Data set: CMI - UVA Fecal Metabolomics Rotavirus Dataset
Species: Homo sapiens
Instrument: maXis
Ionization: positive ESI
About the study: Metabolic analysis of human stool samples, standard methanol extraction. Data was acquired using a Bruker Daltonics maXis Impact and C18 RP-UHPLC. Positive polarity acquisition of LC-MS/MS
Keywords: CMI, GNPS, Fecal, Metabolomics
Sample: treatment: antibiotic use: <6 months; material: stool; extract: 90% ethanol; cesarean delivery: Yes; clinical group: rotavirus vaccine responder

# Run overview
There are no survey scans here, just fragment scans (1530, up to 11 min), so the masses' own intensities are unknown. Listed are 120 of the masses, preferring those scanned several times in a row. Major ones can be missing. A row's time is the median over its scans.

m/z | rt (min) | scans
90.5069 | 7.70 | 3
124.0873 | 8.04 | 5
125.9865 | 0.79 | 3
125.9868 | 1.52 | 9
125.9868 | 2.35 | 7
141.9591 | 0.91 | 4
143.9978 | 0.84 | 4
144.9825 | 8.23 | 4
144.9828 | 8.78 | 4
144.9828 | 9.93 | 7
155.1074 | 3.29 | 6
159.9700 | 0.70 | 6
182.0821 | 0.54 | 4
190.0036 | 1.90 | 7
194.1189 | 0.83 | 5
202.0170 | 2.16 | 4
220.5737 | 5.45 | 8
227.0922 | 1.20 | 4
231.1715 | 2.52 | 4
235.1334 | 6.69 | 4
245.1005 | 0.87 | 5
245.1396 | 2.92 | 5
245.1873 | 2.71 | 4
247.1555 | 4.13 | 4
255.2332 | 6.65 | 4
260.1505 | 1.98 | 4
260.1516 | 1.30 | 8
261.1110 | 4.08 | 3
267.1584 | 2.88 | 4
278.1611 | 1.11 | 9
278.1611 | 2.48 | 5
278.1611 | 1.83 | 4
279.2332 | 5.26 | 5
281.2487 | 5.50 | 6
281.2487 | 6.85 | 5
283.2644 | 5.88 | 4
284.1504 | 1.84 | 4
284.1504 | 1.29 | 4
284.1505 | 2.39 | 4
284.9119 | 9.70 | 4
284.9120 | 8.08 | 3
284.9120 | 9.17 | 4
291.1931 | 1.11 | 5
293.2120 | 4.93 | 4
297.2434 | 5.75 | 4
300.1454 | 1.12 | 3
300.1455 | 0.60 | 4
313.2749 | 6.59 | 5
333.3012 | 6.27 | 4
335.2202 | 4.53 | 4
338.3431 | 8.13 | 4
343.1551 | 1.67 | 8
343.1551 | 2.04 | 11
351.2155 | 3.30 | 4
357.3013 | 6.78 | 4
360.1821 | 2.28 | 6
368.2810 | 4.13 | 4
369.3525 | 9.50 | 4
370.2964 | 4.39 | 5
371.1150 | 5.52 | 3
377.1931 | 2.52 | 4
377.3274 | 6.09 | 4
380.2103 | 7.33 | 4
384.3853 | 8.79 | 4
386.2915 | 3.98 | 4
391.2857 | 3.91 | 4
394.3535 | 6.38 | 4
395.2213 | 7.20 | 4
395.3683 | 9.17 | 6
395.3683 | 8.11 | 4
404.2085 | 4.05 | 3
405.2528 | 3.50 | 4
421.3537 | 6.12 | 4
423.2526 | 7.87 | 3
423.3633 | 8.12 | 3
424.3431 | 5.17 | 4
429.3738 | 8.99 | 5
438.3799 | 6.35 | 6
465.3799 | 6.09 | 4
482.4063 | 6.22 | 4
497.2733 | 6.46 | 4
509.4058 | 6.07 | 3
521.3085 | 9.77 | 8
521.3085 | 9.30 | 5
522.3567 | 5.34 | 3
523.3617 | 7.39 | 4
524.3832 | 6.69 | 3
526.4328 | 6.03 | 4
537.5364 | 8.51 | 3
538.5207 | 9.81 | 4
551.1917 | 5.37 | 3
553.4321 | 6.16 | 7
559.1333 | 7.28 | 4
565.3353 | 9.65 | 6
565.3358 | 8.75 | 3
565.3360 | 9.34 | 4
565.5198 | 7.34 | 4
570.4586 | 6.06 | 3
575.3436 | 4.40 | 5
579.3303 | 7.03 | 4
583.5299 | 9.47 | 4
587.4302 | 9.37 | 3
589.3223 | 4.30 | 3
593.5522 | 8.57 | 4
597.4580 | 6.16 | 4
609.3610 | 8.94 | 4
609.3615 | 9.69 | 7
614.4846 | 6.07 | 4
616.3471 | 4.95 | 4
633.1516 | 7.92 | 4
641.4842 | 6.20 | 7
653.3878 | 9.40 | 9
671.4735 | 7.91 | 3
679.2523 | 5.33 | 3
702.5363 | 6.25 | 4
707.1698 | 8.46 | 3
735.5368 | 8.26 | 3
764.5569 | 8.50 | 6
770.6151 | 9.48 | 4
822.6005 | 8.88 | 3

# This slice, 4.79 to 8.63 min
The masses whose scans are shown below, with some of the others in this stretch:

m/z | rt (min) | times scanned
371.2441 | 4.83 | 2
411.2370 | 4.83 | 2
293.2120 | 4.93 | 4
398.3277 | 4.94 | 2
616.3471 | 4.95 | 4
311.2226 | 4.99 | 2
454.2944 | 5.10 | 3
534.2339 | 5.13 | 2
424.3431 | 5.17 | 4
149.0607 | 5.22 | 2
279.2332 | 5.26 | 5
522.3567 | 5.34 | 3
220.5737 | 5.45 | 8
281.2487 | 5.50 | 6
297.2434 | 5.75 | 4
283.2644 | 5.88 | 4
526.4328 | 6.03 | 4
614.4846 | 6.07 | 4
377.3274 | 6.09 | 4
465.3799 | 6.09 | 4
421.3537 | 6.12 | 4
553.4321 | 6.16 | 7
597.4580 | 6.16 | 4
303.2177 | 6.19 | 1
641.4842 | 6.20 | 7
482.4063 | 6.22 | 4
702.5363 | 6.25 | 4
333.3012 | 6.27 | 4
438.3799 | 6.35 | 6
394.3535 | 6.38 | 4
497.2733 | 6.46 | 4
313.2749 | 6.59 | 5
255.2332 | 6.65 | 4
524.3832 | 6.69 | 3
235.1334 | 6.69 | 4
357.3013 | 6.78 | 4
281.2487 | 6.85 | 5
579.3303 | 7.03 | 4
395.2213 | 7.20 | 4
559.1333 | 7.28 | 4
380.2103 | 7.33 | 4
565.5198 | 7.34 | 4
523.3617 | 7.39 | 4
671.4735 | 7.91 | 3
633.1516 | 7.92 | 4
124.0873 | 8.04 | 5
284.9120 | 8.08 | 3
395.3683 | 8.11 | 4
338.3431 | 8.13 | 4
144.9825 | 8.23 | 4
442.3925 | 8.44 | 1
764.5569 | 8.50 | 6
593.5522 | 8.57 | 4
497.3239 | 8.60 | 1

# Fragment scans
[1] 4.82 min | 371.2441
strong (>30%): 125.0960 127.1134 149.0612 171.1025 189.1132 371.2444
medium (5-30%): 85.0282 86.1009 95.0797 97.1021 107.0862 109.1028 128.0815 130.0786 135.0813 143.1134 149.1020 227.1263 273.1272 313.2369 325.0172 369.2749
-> Best ion formula, uncertain: C20H35O6+. A better scan would help confirm this. (p = 0.87).
Fragment ions:
  85.0282 C4H5O2+
  97.1021 C7H13+
  107.0862 C8H11+
  125.0960 C8H13O+
  130.0786 C10H10+•
  135.0813 C9H11O+
  171.1025 C9H15O3+
  189.1132 C9H17O4+
  313.2369 C18H33O4+ (C2H2O2 lost)
  371.2444 C20H35O6+ precursor

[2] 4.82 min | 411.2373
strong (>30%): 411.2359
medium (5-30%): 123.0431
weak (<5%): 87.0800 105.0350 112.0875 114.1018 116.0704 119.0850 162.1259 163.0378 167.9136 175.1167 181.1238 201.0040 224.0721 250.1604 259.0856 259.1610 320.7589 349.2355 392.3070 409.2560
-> Best ion formula, uncertain: C20H36NaO7+. Another ion of the same compound would help confirm this.

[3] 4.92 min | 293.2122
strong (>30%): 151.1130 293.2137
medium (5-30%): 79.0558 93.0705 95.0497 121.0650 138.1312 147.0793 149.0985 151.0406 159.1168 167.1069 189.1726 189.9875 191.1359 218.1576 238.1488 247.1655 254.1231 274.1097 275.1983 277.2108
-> Small ions: 159.1168 C12H15+, 95.0497 C6H7O+, 93.0705 C7H9+.

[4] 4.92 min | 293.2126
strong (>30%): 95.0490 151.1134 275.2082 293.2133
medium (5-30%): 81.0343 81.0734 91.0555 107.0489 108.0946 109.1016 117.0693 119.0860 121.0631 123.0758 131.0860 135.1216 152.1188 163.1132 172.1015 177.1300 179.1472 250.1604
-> Best ion formula, uncertain: C18H29O3+.

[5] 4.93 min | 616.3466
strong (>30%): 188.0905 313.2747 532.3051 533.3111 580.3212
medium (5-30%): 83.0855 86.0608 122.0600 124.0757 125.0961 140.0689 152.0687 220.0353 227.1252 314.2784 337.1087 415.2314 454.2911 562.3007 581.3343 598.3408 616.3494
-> C27H55NO12P+; most likely C27H54NO12P as [M+H]+. No structure assigned. (p = 0.79). Likely class: Glycerophospholipids. A better scan would help confirm this.
Possible structures for C27H54NO12P [M+H]+ (probability):
  28% CCCCCCCCCCCCCCCC(=O)OCC(O)COP(=O)(O)OCCNCC1(O)OCC(O)C(O)C1O
  9% CCCCCCCCCCCCCCCC(=O)OC(CO)COP(=O)(O)OCCNCC1(O)OCC(O)C(O)C1O
  63% not listed
Fragment ions:
  83.0855 C6H11+
  86.0608 C4H8NO+
  122.0600 C7H8NO+
  124.0757 C7H10NO+
  125.0961 C8H13O+
  313.2747 C19H37O3+
  532.3051 C26H47NO8P+
  562.3007 C23H49NO12P+ (C4H6 lost)
  616.3494 C27H55NO12P+ precursor

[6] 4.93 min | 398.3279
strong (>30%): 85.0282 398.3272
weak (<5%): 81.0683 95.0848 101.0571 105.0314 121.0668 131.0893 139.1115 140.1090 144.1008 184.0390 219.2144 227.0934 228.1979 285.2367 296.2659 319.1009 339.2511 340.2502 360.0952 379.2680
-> Ion formula C23H44NO4+; adduct and structure open. (p = 0.99). Likely class: Fatty Acyls.
Fragment ions:
  85.0282 C4H5O2+
  95.0848 C7H11+
  139.1115 C9H15O+
  340.2502 C19H34NO4+ (C4H10 lost)
  398.3272 C23H44NO4+ precursor

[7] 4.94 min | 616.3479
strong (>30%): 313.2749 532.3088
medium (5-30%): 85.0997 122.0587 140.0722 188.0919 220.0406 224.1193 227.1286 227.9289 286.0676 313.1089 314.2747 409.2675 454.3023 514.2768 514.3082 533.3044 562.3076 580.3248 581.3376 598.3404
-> Ion formula C27H55NO12P+; adduct and structure open. A better scan would help confirm this.

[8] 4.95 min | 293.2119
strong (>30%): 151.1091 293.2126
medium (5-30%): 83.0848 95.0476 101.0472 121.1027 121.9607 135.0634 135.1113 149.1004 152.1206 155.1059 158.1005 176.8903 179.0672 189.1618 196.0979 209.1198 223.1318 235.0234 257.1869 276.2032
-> Ion formula C18H29O3+; adduct and structure open. A better scan would help confirm this.

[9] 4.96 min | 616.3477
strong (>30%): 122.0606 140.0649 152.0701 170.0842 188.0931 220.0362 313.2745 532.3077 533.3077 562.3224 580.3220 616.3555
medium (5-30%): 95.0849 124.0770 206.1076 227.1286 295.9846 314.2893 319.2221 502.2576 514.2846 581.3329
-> Ion formula C27H55NO12P+; adduct and structure open. A better scan would help confirm this.

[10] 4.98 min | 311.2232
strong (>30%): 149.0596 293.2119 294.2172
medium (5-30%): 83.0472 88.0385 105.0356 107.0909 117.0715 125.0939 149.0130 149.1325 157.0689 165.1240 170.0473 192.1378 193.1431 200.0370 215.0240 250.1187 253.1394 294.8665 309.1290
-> C18H31O4+; most likely C18H30O4 as [M+H]+. No structure assigned. (p = 0.82).
Possible structures for C18H30O4 [M+H]+ (probability):
  10% Plymuthipyranone B, CCCCCCCCCC1CC(=O)C(=C(O)CCC)C(=O)O1
  4% 3-(1-hydroxyoctylidene)-6-pentyloxane-2,4-dione, CCCCCCCC(O)=C1C(=O)CC(CCCCC)OC1=O
  86% not listed
Fragment ions:
  149.0596 C9H9O2+
  149.1325 C11H17+
  193.1431 C9H21O4+
  293.2119 C18H29O3+ (H2O lost)

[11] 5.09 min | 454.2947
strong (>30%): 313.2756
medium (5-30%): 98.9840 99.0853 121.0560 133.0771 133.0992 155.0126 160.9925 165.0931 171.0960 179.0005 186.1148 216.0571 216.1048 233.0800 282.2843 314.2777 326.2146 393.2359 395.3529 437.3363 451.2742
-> [M+H]+ of LPE 16:0, C21H44NO7P (rule-based lipid annotation).
Fragment ions:
  98.9840 H4O4P+
  233.0800 C6H18O7P+
  313.2756 C19H37O3+

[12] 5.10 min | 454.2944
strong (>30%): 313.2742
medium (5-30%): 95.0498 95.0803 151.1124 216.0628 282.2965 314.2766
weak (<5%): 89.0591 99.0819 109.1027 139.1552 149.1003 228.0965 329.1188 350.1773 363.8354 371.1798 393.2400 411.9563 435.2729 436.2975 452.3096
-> Lipid: LPE 16:0 (C21H44NO7P, [M+H]+).
Fragment ions:
  95.0498 C6H7O+
  151.1124 C10H15O+
  216.0628 C5H15NO6P+
  313.2742 C19H37O3+
  393.2400 C19H38O6P+ (C2H7NO lost)

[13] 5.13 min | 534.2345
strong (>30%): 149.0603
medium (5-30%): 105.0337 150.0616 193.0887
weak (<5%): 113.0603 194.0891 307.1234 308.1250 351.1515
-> C27H36NO10+; most likely C27H32O10 as [M+NH4]+. No structure assigned. (p = 0.92).
Possible structures for C27H32O10 [M+NH4]+ (probability):
  17% O=C(CCCC(=O)OCCOCCOC(=O)c1ccccc1)OCCOCCOC(=O)c1ccccc1 (in silico)
  3% CC(CC(=O)OCCOCCOC(=O)c1ccccc1)C(=O)OCCOCCOC(=O)c1ccccc1 (in silico)
  80% not listed
Fragment ions:
  105.0337 C7H5O+
  149.0603 C9H9O2+
  193.0887 C14H11N+•

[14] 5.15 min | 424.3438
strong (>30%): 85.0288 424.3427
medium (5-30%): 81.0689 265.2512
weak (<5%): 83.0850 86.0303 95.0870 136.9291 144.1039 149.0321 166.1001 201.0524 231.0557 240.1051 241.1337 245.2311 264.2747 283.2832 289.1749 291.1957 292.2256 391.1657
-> Ion formula C25H46NO4+; adduct and structure open. (p = 0.99).
Fragment ions:
  83.0850 C6H11+
  85.0288 C4H5O2+
  424.3427 C25H46NO4+ precursor

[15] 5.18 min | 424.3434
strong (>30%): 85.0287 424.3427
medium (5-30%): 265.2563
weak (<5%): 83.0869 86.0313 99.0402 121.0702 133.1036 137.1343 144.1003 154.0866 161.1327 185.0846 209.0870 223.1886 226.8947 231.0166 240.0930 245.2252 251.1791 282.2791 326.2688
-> Ion formula C25H46NO4+; adduct and structure open. (p = 0.99).
Fragment ions:
  85.0287 C4H5O2+
  154.0866 C8H12NO2+
  161.1327 C12H17+
  282.2791 C18H36NO+
  326.2688 C19H36NO3+ (C6H10O lost)
  424.3427 C25H46NO4+ precursor

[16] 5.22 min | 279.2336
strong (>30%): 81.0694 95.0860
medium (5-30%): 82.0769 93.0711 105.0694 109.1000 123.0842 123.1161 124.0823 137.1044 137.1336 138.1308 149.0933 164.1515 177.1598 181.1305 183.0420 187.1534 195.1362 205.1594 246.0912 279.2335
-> Ion formula C18H31O2+; adduct and structure open. (p = 1.00).
Fragment ions:
  81.0694 C6H9+
  93.0711 C7H9+
  95.0860 C7H11+
  105.0694 C8H9+
  137.1336 C10H17+
  205.1594 C14H21O+ (C4H10O lost)
  279.2335 C18H31O2+ precursor

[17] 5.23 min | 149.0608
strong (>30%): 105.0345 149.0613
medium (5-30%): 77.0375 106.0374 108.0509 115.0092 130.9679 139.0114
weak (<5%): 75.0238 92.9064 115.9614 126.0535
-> Best ion formula, uncertain: C9H9O2+. Possibly formed in the source. (p = 0.85).
Fragment ions:
  105.0345 C7H5O+ (C2H4O lost)
  149.0613 C9H9O2+ precursor

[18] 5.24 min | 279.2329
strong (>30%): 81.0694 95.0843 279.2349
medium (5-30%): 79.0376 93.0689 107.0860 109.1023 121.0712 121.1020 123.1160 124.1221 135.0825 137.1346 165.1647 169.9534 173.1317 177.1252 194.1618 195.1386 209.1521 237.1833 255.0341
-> Ion formula C18H31O2+; adduct and structure open. (p = 1.00).
Fragment ions:
  81.0694 C6H9+
  107.0860 C8H11+
  109.1023 C8H13+
  121.1020 C9H13+
  165.1647 C12H21+
  195.1386 C12H19O2+ (C6H12 lost)
  279.2349 C18H31O2+ precursor

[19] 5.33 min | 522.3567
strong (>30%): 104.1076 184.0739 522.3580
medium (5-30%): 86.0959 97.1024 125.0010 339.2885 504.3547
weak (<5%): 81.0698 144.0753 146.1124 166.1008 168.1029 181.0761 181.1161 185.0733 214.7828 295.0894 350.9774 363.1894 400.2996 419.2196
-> Fragments are those of a lysophosphatidylcholine. Mass fits LPC 18:1, C26H52NO7P, as [M+H]+.
Fragment ions:
  86.0959 C5H12N+
  97.1024 C7H13+
  104.1076 C5H14NO+
  125.0010 C2H6O4P+
  184.0739 C5H15NO4P+
  339.2885 C21H39O3+
  522.3580 C26H53NO7P+ precursor

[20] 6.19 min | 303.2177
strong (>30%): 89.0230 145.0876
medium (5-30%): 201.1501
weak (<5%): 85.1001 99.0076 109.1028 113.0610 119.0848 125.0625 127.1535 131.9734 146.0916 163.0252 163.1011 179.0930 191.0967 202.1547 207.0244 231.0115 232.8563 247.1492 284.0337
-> Best ion formula, uncertain: C16H31O5+. A better scan would help confirm this. (p = 0.83).
Fragment ions:
  89.0230 C3H5O3+
  99.0076 C4H3O3+

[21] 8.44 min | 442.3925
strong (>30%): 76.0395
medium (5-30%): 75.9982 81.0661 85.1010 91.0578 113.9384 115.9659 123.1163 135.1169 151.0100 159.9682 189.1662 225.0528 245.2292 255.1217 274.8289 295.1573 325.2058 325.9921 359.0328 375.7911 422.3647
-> Small ions: 135.1169 C10H15+, 85.1010 C6H13+, 76.0395 C2H6NO2+. Formula candidates: C26H52NO4+ 0.10.

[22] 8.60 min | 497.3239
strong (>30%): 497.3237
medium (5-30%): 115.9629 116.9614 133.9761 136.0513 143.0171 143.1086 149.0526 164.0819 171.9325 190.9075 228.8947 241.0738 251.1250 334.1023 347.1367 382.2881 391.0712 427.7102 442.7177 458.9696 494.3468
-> Best ion formula, uncertain: C29H46NaO5+. Another ion of the same compound would help confirm this.

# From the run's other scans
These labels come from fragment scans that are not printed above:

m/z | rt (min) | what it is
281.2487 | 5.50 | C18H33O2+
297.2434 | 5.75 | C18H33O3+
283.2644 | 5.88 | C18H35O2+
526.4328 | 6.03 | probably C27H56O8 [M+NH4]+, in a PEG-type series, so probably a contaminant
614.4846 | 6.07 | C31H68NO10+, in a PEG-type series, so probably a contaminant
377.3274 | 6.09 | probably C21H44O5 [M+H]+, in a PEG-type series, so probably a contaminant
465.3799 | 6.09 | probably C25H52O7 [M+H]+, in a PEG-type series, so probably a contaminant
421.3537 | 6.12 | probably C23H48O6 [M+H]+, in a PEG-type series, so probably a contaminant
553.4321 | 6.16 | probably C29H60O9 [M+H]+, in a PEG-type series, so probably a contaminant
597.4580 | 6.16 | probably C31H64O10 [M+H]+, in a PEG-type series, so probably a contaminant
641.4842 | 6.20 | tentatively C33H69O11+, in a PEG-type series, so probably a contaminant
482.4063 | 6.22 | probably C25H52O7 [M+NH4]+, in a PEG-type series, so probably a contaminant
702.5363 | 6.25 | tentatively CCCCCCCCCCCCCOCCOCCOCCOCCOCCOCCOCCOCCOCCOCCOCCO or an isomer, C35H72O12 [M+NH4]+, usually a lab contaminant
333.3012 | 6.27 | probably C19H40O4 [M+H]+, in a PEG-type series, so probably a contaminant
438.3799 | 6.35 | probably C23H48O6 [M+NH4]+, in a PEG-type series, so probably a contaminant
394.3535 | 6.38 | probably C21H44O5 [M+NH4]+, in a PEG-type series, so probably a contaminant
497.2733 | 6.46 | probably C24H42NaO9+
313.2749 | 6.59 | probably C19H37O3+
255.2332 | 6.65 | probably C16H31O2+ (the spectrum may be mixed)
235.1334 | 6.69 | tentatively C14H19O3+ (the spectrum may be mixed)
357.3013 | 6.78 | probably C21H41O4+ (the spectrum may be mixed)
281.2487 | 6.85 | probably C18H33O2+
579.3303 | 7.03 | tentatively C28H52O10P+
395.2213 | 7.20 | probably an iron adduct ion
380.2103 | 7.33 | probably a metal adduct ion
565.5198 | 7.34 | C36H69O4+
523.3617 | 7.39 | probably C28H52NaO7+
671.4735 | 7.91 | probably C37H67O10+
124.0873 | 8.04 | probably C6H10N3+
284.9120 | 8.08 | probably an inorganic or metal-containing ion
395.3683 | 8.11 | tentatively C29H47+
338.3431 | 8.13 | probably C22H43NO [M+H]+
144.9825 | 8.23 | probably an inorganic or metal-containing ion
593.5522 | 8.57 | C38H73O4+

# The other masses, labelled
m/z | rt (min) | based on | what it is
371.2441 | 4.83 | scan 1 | tentatively C20H35O6+
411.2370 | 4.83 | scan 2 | tentatively C20H36NaO7+
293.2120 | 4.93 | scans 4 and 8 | tentatively C18H29O3+
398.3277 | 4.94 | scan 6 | C23H44NO4+
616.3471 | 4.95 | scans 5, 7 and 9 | probably C27H54NO12P [M+H]+
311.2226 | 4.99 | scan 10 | probably C18H30O4 [M+H]+
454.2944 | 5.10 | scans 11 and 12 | LPE 16:0, C21H44NO7P [M+H]+
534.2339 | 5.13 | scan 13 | probably C27H32O10 [M+NH4]+
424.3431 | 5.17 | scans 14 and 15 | C25H46NO4+
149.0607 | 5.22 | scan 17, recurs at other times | tentatively C9H9O2+ (perhaps background, or a peak's tail)
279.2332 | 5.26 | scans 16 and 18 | C18H31O2+
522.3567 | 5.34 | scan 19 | LPC 18:1, C26H52NO7P [M+H]+
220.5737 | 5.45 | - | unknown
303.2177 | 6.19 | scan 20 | tentatively C16H31O5+
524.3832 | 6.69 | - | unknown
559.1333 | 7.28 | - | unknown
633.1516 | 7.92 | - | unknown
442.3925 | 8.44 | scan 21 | unknown
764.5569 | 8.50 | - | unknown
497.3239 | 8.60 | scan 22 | tentatively C29H46NaO5+